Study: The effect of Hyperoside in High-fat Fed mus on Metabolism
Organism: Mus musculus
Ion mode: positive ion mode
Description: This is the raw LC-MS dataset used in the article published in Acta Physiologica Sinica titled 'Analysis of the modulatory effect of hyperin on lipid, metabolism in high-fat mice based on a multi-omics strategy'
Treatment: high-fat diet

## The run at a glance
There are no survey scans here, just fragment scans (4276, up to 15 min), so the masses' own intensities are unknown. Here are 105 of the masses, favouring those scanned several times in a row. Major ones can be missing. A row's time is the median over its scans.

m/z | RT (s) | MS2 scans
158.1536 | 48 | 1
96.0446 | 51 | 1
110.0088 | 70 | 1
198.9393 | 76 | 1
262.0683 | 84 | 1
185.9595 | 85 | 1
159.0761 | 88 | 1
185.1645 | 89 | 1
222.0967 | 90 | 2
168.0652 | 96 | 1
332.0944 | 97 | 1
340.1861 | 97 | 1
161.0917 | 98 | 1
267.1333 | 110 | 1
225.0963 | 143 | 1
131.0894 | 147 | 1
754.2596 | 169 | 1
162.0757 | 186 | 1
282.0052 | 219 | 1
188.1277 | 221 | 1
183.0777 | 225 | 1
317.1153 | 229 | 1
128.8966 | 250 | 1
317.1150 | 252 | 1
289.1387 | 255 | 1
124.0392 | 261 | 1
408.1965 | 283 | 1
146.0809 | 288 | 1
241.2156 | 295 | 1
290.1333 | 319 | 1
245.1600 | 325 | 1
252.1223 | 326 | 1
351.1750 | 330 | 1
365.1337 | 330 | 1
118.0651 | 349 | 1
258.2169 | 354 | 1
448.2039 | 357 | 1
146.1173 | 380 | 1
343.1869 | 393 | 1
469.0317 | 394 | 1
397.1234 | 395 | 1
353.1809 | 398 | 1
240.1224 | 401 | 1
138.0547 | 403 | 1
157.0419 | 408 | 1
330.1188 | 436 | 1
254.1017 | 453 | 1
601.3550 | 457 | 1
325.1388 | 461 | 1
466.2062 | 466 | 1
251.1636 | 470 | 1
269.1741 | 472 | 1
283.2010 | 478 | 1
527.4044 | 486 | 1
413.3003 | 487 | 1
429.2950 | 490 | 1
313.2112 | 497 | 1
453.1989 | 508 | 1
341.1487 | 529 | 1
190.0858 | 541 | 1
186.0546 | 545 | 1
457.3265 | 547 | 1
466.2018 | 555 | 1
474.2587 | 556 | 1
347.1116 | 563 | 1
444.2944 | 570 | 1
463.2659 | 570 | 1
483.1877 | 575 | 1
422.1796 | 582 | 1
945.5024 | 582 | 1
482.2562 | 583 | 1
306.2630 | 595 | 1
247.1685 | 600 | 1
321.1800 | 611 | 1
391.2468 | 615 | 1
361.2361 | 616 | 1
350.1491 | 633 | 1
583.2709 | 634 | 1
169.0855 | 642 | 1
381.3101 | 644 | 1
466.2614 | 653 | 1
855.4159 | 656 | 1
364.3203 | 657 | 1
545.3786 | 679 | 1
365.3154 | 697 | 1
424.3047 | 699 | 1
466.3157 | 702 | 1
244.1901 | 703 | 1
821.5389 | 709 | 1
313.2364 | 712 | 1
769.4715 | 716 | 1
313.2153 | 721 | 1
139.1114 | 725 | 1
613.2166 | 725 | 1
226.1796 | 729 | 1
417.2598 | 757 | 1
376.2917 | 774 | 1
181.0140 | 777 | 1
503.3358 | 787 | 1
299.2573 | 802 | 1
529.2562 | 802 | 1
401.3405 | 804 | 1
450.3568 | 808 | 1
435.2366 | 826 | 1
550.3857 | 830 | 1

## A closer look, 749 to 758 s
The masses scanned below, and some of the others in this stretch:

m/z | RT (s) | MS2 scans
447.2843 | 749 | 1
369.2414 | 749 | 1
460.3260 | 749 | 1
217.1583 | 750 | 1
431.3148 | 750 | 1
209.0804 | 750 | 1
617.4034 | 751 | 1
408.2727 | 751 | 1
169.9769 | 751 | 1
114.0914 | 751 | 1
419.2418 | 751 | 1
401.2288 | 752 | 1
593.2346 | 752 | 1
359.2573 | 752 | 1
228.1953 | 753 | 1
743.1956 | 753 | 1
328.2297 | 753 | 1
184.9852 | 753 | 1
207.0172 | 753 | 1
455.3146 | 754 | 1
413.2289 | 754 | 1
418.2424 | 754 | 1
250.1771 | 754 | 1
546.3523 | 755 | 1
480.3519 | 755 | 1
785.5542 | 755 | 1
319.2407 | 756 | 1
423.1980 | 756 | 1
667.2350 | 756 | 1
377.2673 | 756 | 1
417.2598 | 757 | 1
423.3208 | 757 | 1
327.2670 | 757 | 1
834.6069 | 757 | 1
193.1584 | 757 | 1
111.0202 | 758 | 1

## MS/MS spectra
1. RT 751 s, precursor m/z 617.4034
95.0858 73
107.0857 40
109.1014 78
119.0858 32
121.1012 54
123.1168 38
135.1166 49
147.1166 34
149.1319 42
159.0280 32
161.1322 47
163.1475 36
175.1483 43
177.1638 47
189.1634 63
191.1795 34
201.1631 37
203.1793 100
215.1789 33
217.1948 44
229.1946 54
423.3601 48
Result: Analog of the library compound (CC(=O)OCC1(C)C(OC(C)=O)CCC2(C)CC3CCC4C(=CC(=O)C5C(C)(C)C(OC(C)=O)CCC45C)CC3(C)CC21); mass difference +18.0106, +H2O. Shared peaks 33, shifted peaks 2. That gives C36H57O8+. Likely change: water added: a hydrated form, or a less dehydrated ion of the same compound. The formula is firmer than the structure.
Peak formulas, by exact mass:
229.1946 C17H25+
217.1948 C16H25+
215.1789 C16H23+
203.1793 C15H23+
201.1631 C15H21+
191.1795 C14H23+
189.1634 C14H21+
177.1638 C13H21+
175.1483 C13H19+
163.1475 C12H19+
161.1322 C12H17+
159.0280 C6H7O5+
149.1319 C11H17+
147.1166 C11H15+
135.1166 C10H15+
123.1168 C9H15+
121.1012 C9H13+
119.0858 C9H11+
109.1014 C8H13+
107.0857 C8H11+
95.0858 C7H11+

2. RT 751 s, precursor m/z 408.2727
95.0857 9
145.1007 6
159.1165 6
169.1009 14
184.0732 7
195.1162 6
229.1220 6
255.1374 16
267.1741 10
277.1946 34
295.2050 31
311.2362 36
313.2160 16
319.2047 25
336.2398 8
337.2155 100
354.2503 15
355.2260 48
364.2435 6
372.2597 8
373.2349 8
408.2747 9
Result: Small ions: 169.1009 C13H13+, 159.1165 C12H15+, 145.1007 C11H13+, 95.0857 C7H11+. Ranked ion formulas (unconfirmed): C23H38NO5+ 0.35. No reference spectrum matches.

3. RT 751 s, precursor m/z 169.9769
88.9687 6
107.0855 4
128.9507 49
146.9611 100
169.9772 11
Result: Likely inorganic or metal-containing ion.

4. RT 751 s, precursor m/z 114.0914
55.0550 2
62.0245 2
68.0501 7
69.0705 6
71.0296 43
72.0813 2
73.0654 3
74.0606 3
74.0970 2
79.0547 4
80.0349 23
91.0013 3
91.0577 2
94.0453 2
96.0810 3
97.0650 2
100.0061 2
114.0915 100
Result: Best ion formula, uncertain: C6H12NO+. This spectrum alone may not be enough to confirm it.

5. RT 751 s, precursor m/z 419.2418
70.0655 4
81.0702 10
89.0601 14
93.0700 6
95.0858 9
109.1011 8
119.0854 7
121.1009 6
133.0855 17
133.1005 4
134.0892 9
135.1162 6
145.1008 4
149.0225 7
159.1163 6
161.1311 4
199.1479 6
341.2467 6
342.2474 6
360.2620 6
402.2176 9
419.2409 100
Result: Small ions: 145.1008 C11H13+, 133.0855 C6H13O3+, 121.1009 C9H13+, 119.0854 C9H11+, 109.1011 C8H13+, 95.0858 C7H11+, 93.0700 C7H9+, 89.0601 C4H9O2+, 81.0702 C6H9+, 70.0655 C4H8N+. Often a marker: 133.0855 (polyethylene glycol unit), 89.0601 (polyethylene glycol unit), 70.0655 (proline immonium); isomers are possible. No formula scored well. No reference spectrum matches.

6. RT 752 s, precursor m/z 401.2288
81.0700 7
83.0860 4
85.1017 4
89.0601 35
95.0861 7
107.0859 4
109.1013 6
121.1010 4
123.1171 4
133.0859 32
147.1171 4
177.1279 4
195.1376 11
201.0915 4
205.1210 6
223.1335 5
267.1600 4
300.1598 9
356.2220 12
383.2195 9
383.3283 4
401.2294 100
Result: C22H34NaO5+; most likely C22H34O5 as [M+Na]+. No structure assigned.
Peak formulas, by exact mass:
401.2294 precursor
383.2195 C22H32NaO4+
267.1600 C15H23O4+
223.1335 C13H19O3+
201.0915 C13H13O2+
195.1376 C12H19O2+
177.1279 C12H17O+
147.1171 C11H15+
123.1171 C9H15+
121.1010 C9H13+
109.1013 C8H13+
107.0859 C8H11+
95.0861 C7H11+
85.1017 C6H13+
83.0860 C6H11+
81.0700 C6H9+

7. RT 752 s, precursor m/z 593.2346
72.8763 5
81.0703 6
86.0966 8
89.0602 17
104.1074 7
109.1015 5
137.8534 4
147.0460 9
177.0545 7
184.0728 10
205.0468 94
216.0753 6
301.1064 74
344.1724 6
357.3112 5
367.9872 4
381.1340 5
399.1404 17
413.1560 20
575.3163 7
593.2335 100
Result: Best ion formula, uncertain: C31H38NaO10+.
Peak formulas, by exact mass:
593.2335 precursor
413.1560 C21H26NaO7+
399.1404 C20H24NaO7+
381.1340 C22H21O6+
301.1064 C17H17O5+
205.0468 C9H10NaO4+
177.0545 C10H9O3+
109.1015 C8H13+
89.0602 C4H9O2+
81.0703 C6H9+
Ranked candidates for C31H38O10 [M+Na]+:
8-Acetoxyroridin H, CC(=O)OC1CC23COC(=O)C=C(C)CC4OC(C)C(C=CC=CC(=O)OC5CC(OC2C=C1C)C1(CO1)C53C)O4 (0.13)
not listed (0.87)

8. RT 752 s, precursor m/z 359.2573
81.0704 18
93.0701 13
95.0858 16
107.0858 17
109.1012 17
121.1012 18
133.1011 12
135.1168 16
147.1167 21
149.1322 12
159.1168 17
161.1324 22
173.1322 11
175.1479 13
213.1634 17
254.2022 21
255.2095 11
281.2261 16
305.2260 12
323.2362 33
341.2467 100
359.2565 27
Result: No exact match. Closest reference: Deoxycholic acid, CC(CCC(=O)O)C1CCC2C3CCC4CC(O)CCC4(C)C3CC(O)C12C ([M+H-H2O]+ 375.2894), shifted by -16.0313 (-CH4). (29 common, 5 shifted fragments) That gives C23H35O3+. The formula is firmer than the structure.
Peak formulas, by exact mass:
359.2565 precursor
341.2467 C23H33O2+
323.2362 C23H31O+
305.2260 C23H29+
175.1479 C13H19+
173.1322 C13H17+
161.1324 C12H17+
159.1168 C12H15+
149.1322 C11H17+
147.1167 C11H15+
135.1168 C10H15+
133.1011 C10H13+
121.1012 C9H13+
109.1012 C8H13+
107.0858 C8H11+
95.0858 C7H11+
93.0701 C7H9+
81.0704 C6H9+

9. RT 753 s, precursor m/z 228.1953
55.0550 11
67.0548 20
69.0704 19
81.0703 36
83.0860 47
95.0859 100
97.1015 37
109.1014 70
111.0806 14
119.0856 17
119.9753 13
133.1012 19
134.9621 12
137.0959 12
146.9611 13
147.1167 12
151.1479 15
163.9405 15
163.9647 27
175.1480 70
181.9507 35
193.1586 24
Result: Ion formula C13H26NO2+; adduct and structure open. Class: Fatty Acyls.
Peak formulas, by exact mass:
193.1586 C13H21O+
175.1480 C13H19+
151.1479 C11H19+
147.1167 C11H15+
133.1012 C10H13+
119.0856 C9H11+
111.0806 C7H11O+
109.1014 C8H13+
97.1015 C7H13+
95.0859 C7H11+
83.0860 C6H11+
81.0703 C6H9+
69.0704 C5H9+
67.0548 C5H7+
55.0550 C4H7+

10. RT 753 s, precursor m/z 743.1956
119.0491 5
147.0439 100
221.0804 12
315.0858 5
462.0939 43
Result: Best ion formula, uncertain: C39H35O15+.
Peak formulas, by exact mass:
462.0939 C25H18O9+•
315.0858 C17H15O6+
221.0804 C12H13O4+
147.0439 C9H7O2+
119.0491 C8H7O+

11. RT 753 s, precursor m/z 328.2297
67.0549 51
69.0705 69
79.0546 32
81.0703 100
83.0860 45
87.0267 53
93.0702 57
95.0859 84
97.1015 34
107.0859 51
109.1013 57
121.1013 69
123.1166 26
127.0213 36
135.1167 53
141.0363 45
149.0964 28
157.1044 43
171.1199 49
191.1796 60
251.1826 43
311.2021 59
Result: Ion formula C18H34NO2S+; adduct and structure open.
Peak formulas, by exact mass:
251.1826 C16H27S+
191.1796 C14H23+
171.1199 C10H19S+
157.1044 C9H17S+
149.0964 C10H13O+
141.0363 C7H9OS+
135.1167 C10H15+
127.0213 C6H7OS+
123.1166 C9H15+
121.1013 C9H13+
109.1013 C8H13+
107.0859 C8H11+
97.1015 C7H13+
95.0859 C7H11+
93.0702 C7H9+
87.0267 C4H7S+
83.0860 C6H11+
81.0703 C6H9+
79.0546 C6H7+
69.0705 C5H9+
67.0549 C5H7+

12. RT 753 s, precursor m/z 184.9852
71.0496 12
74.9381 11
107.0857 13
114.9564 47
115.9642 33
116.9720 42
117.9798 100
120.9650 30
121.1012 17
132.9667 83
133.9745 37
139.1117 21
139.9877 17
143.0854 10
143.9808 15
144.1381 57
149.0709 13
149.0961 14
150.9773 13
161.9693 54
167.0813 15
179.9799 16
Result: Likely inorganic or metal-containing ion.

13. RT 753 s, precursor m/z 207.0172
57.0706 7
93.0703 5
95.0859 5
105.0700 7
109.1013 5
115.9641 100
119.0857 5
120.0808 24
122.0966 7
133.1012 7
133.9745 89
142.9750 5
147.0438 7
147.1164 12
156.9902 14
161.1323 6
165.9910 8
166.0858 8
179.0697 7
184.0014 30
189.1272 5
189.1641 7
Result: No formula scored well. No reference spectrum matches.

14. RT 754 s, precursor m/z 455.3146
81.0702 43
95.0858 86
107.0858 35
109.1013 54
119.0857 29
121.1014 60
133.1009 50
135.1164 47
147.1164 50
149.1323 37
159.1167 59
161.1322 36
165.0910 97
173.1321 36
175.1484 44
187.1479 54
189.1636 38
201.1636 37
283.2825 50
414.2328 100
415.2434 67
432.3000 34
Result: Best ion formula, uncertain: C29H43O4+. This spectrum alone may not be enough to confirm it.
Peak formulas, by exact mass:
201.1636 C15H21+
189.1636 C14H21+
187.1479 C14H19+
175.1484 C13H19+
173.1321 C13H17+
165.0910 C10H13O2+
161.1322 C12H17+
159.1167 C12H15+
149.1323 C11H17+
147.1164 C11H15+
135.1164 C10H15+
133.1009 C10H13+
121.1014 C9H13+
119.0857 C9H11+
109.1013 C8H13+
107.0858 C8H11+
95.0858 C7H11+
81.0702 C6H9+

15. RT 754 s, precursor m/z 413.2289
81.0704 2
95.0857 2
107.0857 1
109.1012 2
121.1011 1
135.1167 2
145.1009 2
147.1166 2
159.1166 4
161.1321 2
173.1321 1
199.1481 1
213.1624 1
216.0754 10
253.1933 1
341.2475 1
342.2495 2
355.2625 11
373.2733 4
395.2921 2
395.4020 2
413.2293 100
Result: Small ions: 173.1321 C13H17+, 161.1321 C12H17+, 159.1166 C12H15+, 147.1166 C11H15+, 145.1009 C11H13+, 135.1167 C10H15+, 121.1011 C9H13+, 109.1012 C8H13+, 107.0857 C8H11+, 95.0857 C7H11+. No formula scored well. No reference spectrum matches.

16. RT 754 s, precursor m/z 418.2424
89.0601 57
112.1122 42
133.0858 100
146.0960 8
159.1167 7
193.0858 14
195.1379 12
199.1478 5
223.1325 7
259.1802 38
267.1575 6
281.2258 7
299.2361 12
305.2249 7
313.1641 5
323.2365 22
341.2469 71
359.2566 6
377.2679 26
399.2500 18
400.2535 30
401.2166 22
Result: Best ion formula, uncertain: C20H36NO8+.
Peak formulas, by exact mass:
401.2166 C20H33O8+
313.1641 C16H25O6+
223.1325 C13H19O3+
199.1478 C15H19+
195.1379 C12H19O2+
193.0858 C11H13O3+
159.1167 C12H15+
146.0960 C10H12N+
133.0858 C6H13O3+
112.1122 C7H14N+
89.0601 C4H9O2+

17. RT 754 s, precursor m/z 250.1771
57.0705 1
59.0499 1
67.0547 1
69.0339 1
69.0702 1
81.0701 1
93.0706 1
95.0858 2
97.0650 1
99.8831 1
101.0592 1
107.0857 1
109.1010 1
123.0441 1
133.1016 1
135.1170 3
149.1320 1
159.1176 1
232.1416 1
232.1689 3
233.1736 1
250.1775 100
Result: Ion formula C13H25NNaO2+; adduct and structure open. Class: Fatty Acyls. Another ion of the same compound would help confirm this.
Peak formulas, by exact mass:
250.1775 precursor
159.1176 C12H15+
149.1320 C11H17+
135.1170 C10H15+
133.1016 C10H13+
109.1010 C8H13+
107.0857 C8H11+
101.0592 C5H9O2+
97.0650 C6H9O+
95.0858 C7H11+
93.0706 C7H9+
81.0701 C6H9+
69.0702 C5H9+
69.0339 C4H5O+
67.0547 C5H7+
59.0499 C3H7O+
57.0705 C4H9+

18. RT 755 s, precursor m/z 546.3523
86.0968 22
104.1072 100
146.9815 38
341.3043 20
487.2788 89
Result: LPC 18:0, C26H54NO7P, [M+Na]+ (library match). Class: lysophosphatidylcholine.
Peak formulas, by exact mass:
487.2788 C23H45NaO7P+
341.3043 C21H41O3+
146.9815 C2H5NaO4P+
104.1072 C5H14NO+
86.0968 C5H12N+

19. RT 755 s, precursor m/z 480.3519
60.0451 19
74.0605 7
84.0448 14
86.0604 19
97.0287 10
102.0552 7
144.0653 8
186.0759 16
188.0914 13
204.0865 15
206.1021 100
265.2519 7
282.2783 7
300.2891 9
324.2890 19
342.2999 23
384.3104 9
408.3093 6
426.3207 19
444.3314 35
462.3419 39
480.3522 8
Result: Ion formula C24H50NO8+; adduct and structure open.
Peak formulas, by exact mass:
480.3522 precursor
462.3419 C24H48NO7+
444.3314 C24H46NO6+
426.3207 C24H44NO5+
384.3104 C22H42NO4+
342.2999 C20H40NO3+
300.2891 C18H38NO2+
282.2783 C18H36NO+
206.1021 C8H16NO5+
204.0865 C8H14NO5+
188.0914 C8H14NO4+
186.0759 C8H12NO4+
144.0653 C6H10NO3+
102.0552 C4H8NO2+
97.0287 C5H5O2+
86.0604 C4H8NO+
84.0448 C4H6NO+
74.0605 C3H8NO+
60.0451 C2H6NO+

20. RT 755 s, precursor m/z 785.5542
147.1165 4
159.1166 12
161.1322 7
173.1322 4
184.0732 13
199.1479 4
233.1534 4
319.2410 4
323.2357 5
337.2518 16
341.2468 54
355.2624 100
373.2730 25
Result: Small ions: 161.1322 C12H17+, 159.1166 C12H15+. No formula scored well. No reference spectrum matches.

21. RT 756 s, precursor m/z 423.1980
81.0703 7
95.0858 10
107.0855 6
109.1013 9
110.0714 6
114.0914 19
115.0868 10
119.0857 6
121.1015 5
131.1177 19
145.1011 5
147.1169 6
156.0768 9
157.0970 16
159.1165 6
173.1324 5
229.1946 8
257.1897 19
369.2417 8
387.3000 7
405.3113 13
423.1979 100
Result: Best ion formula, uncertain: C20H32NaO8+.
Peak formulas, by exact mass:
423.1979 precursor
257.1897 C18H25O+
229.1946 C17H25+
173.1324 C13H17+
159.1165 C12H15+
147.1169 C11H15+
145.1011 C11H13+
121.1015 C9H13+
119.0857 C9H11+
109.1013 C8H13+
107.0855 C8H11+
95.0858 C7H11+
81.0703 C6H9+

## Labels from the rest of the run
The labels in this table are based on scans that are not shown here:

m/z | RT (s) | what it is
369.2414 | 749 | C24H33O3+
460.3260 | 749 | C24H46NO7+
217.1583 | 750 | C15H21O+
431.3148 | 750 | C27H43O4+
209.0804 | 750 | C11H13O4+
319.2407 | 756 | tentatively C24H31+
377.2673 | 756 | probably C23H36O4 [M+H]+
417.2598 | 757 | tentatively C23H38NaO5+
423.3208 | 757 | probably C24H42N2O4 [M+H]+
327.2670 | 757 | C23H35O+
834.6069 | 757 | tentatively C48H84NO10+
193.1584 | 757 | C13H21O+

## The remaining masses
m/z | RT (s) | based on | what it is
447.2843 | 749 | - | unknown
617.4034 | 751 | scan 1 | C36H57O8+
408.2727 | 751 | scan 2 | unknown
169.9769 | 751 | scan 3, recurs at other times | probably an inorganic or metal-containing ion (perhaps background, or a peak's tail)
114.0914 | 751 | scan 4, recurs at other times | tentatively C6H12NO+ (perhaps background, or a peak's tail)
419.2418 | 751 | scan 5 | unknown
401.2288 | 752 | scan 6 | probably C22H34O5 [M+Na]+
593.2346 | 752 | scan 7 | tentatively C31H38NaO10+
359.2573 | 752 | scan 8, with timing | probably [M+H-H2O]+ of the molecule that gives 377.2673 (C23H36O4)
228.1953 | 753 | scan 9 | C13H26NO2+
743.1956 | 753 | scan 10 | tentatively C39H35O15+
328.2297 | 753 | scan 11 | C18H34NO2S+
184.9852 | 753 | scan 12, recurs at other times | probably an inorganic or metal-containing ion (perhaps background, or a peak's tail)
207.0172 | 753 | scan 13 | unknown
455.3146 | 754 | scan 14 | tentatively C29H43O4+
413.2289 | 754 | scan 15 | unknown
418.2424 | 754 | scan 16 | tentatively C20H36NO8+
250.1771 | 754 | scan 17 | probably C13H25NNaO2+
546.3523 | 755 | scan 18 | putatively LPC 18:0, C26H54NO7P [M+Na]+
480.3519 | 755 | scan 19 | C24H50NO8+
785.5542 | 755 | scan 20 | unknown
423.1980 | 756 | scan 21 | tentatively C20H32NaO8+
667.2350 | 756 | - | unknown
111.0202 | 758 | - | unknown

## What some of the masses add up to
- At 756 s, 2 masses probably come from one molecule, C23H36O4: 377.2673 [M+H]+ and 359.2573 [M+H-H2O]+.